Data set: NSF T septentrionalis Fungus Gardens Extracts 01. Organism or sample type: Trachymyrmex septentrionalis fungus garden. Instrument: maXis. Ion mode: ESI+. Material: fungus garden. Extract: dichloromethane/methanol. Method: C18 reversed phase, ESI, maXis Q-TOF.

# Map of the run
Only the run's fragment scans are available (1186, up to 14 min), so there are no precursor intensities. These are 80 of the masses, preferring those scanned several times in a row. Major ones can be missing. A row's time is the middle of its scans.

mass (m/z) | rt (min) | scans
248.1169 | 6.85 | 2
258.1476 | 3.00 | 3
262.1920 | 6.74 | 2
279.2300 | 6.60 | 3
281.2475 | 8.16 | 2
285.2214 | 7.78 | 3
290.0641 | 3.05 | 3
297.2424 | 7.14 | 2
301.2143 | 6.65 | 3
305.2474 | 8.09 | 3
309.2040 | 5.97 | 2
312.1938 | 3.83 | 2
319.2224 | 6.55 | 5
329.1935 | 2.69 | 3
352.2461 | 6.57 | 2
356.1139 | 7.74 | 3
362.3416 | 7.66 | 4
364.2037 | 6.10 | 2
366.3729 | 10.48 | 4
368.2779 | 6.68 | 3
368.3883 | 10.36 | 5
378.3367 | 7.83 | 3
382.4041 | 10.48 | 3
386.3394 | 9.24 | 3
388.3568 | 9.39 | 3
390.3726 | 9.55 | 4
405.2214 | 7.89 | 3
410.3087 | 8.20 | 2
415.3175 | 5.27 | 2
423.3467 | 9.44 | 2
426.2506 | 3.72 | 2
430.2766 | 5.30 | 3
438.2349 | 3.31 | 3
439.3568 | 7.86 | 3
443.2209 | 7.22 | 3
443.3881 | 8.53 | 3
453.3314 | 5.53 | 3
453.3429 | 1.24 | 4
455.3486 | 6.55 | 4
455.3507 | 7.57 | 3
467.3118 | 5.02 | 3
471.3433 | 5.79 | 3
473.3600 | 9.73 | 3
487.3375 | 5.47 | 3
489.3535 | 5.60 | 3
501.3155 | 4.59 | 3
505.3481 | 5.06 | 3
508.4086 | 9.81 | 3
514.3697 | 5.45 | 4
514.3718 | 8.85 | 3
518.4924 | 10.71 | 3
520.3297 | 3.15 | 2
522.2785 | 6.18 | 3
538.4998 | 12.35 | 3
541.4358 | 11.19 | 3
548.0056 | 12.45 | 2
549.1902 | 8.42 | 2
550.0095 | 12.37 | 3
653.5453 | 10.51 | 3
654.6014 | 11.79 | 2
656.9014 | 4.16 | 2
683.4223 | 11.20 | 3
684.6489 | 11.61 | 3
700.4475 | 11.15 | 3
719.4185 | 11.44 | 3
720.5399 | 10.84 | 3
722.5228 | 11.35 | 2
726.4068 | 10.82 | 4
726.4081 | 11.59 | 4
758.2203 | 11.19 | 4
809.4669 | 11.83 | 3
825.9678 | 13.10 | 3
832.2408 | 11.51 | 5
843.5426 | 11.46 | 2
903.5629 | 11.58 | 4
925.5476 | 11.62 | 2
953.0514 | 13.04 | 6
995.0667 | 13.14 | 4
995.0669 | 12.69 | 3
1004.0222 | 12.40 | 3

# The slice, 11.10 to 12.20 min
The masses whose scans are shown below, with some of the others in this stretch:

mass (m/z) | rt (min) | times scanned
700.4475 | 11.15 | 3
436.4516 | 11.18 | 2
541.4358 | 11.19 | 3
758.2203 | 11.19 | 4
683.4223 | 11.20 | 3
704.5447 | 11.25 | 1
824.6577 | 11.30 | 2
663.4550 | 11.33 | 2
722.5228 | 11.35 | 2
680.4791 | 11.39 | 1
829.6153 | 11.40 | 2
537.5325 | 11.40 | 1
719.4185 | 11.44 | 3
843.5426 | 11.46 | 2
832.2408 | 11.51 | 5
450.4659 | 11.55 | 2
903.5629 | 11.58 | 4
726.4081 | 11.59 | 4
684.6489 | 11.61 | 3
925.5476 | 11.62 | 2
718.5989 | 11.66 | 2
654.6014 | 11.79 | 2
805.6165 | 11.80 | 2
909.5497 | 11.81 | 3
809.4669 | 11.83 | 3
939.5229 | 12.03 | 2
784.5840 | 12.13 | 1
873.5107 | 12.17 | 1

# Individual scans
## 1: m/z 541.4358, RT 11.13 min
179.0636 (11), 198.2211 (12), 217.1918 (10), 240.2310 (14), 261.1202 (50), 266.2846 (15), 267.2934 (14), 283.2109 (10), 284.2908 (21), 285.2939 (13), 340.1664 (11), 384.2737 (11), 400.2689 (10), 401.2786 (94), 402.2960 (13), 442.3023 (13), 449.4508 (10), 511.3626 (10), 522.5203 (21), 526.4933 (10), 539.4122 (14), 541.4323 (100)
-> Tentative composition C30H63NaO4P+. A better scan would help confirm this.

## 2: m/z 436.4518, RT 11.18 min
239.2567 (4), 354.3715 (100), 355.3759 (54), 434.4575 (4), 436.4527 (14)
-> The ion is C29H58NO+. A better scan would help confirm this.
Assigned peaks: 436.4527 = C29H58NO+ precursor | 354.3715 = C23H48NO+ loss of C6H10

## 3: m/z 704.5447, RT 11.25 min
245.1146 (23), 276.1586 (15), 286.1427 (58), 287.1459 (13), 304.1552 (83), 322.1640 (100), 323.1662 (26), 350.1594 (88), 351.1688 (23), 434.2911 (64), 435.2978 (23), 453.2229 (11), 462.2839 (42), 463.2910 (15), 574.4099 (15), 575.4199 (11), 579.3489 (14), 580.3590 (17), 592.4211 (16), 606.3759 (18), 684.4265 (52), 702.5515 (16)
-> Ranked ion formulas (unconfirmed): C42H74NO7+, score 0.73. If right, neutral C42H73NO7, [M+H]+. If C42H74NO7+: assigned product ions: 592.4211 C34H58NO7+, 574.4099 C34H56NO6+, 462.2839 C26H40NO6+, 434.2911 C25H40NO5+, 350.1594 C18H24NO6+, 322.1640 C17H24NO5+, 304.1552 C17H22NO4+, 286.1427 C17H20NO3+, 276.1586 C16H22NO3+.

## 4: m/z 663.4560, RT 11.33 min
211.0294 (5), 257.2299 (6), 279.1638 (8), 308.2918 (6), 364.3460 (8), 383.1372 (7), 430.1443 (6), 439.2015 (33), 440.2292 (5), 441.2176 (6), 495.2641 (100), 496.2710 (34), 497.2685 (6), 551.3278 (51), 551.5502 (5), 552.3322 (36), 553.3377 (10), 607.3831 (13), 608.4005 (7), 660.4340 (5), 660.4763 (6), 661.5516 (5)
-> [M+H]+ of C42H63O4P, probably Tris(2,4-di-tert-butylphenyl)phosphate, CC(C)(C)c1ccc(OP(=O)(Oc2ccc(C(C)(C)C)cc2C(C)(C)C)Oc2ccc(C(C)(C)C)cc2C(C)(C)C)c(C(C)(C)C)c1. Likely class: Organic phosphoric acids and derivatives.
Assigned peaks: 551.3278 = C34H48O4P+ | 496.2710 = C30H41O4P+• | 495.2641 = C30H40O4P+ | 441.2176 = C26H34O4P+ | 439.2015 = C26H32O4P+
Possible structures for C42H63O4P [M+H]+ (probability): 0.80 Tris(2,4-di-tert-butylphenyl)phosphate, CC(C)(C)c1ccc(OP(=O)(Oc2ccc(C(C)(C)C)cc2C(C)(C)C)Oc2ccc(C(C)(C)C)cc2C(C)(C)C)c(C(C)(C)C)c1 | 0.20 other

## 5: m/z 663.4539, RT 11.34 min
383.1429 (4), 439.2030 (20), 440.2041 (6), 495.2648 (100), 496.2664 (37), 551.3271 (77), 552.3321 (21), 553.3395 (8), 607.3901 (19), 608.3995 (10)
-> Level 2: Tris(2,4-di-tert-butylphenyl)phosphate | C42H63O4P | [M+H]+ | CC(C)(C)c1ccc(OP(=O)(Oc2ccc(C(C)(C)C)cc2C(C)(C)C)Oc2ccc(C(C)(C)C)cc2C(C)(C)C)c(C(C)(C)C)c1 Isomers are not excluded.
Assigned peaks: 607.3901 = C38H56O4P+ loss of C4H8 | 551.3271 = C34H48O4P+ | 495.2648 = C30H40O4P+ | 439.2030 = C26H32O4P+

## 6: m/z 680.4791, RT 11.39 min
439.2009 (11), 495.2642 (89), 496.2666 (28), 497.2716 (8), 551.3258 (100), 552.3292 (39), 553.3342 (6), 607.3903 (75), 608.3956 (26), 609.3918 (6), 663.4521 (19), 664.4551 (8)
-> Comes out with scan 4, and the two masses fit one molecule, C42H63O4P, as [M+H]+ there and [M+NH4]+ here. [M+NH4]+ of C42H63O4P, probably Tris(2,4-di-tert-butylphenyl)phosphate, CC(C)(C)c1ccc(OP(=O)(Oc2ccc(C(C)(C)C)cc2C(C)(C)C)Oc2ccc(C(C)(C)C)cc2C(C)(C)C)c(C(C)(C)C)c1.
Assigned peaks: 663.4521 = C42H64O4P+ loss of NH3 | 607.3903 = C38H56O4P+ loss of C4H11N | 551.3258 = C34H48O4P+ | 495.2642 = C30H40O4P+ | 439.2009 = C26H32O4P+
Possible structures for C42H63O4P [M+NH4]+ (probability): 0.80 Tris(2,4-di-tert-butylphenyl)phosphate, CC(C)(C)c1ccc(OP(=O)(Oc2ccc(C(C)(C)C)cc2C(C)(C)C)Oc2ccc(C(C)(C)C)cc2C(C)(C)C)c(C(C)(C)C)c1 | 0.20 other

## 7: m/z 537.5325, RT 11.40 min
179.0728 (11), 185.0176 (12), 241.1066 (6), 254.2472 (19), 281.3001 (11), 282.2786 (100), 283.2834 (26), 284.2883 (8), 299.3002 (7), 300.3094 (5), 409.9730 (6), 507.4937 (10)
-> Tentatively N-[2-(hexadecanoylamino)ethyl]hexadecanamide, CCCCCCCCCCCCCCCC(=O)NCCNC(=O)CCCCCCCCCCCCCCC or a related isomer (C34H68N2O2, [M+H]+). A better scan would help confirm this.
Assigned peaks: 282.2786 = C18H36NO+ | 254.2472 = C16H32NO+

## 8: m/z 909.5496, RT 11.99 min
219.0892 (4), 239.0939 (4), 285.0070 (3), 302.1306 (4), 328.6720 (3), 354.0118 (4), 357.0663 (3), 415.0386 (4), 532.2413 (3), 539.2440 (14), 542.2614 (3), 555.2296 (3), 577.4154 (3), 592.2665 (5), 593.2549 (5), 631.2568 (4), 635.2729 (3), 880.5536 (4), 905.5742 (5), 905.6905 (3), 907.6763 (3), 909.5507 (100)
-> Tentative composition C55H74N4NaO6+. Another ion of the same compound would help confirm this.
Assigned peaks: 909.5507 = C55H74N4NaO6+ precursor | 593.2549 = C38H36NNaO4+• | 555.2296 = C36H31N2O4+ | 542.2614 = C30H37N3NaO5+ | 302.1306 = C10H21N3NaO6+ | 239.0939 = C15H13NO2+• | 219.0892 = C13H12N2Na+

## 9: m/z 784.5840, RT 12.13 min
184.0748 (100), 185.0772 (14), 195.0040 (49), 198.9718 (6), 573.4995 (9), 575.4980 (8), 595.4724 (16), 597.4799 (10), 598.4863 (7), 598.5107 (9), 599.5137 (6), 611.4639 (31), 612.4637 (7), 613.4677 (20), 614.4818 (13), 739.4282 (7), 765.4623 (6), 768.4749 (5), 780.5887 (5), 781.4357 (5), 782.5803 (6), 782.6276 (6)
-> Probably PC 36:3, C44H82NO8P, as [M+H]+.
Assigned peaks: 611.4639 = C32H68O8P+ | 599.5137 = C36H72O4P+ | 595.4724 = C35H66NO4P+• | 573.4995 = C34H70O4P+ | 184.0748 = C12H10NO+

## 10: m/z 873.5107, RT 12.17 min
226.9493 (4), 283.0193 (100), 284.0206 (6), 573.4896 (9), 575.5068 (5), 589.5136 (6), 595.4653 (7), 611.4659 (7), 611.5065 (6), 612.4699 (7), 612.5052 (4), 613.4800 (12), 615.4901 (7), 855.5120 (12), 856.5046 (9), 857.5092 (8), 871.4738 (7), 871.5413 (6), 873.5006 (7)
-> Tentatively the lipid PI 34:2;O (C43H79O14P, [M+Na]+).
Assigned peaks: 873.5006 = C43H79NaO14P+ precursor | 589.5136 = C36H70NaO4+ | 573.4896 = C37H65O4+ | 283.0193 = C6H13NaO9P+

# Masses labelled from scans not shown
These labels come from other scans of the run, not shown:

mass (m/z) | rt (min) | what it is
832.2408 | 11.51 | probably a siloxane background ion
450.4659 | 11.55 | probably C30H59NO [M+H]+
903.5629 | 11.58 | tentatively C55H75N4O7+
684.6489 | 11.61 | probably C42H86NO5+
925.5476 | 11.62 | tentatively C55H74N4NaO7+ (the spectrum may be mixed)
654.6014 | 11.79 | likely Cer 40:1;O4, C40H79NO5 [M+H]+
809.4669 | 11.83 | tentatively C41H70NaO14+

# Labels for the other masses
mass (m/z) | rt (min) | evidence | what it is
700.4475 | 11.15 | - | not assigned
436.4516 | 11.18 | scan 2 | probably C29H58NO+
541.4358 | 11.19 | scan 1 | tentatively C30H63NaO4P+
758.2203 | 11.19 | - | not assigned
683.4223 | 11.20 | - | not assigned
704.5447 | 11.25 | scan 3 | not assigned
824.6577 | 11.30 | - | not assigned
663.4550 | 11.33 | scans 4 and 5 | likely Tris(2,4-di-tert-butylphenyl)phosphate, C42H63O4P [M+H]+, usually a lab contaminant
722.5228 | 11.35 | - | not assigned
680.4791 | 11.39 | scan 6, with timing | probably [M+NH4]+ of the molecule that gives 663.4550 (likely Tris(2,4-di-tert-butylphenyl)phosphate), usually a lab contaminant
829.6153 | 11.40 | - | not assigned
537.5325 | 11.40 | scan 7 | tentatively N-[2-(hexadecanoylamino)ethyl]hexadecanamide or an isomer, C34H68N2O2 [M+H]+, usually a lab contaminant
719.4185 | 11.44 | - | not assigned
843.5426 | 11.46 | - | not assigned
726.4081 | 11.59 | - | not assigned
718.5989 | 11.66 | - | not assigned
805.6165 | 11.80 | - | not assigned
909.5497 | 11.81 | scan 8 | tentatively C55H74N4NaO6+
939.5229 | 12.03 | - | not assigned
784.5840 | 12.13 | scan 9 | likely PC 36:3, C44H82NO8P [M+H]+
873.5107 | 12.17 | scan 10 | tentatively PI 34:2;O, C43H79O14P [M+Na]+

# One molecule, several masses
- At 11.33 min, 2 masses probably come from one molecule, likely Tris(2,4-di-tert-butylphenyl)phosphate (C42H63O4P), usually a lab contaminant: 663.4550 [M+H]+ and 680.4791 [M+NH4]+.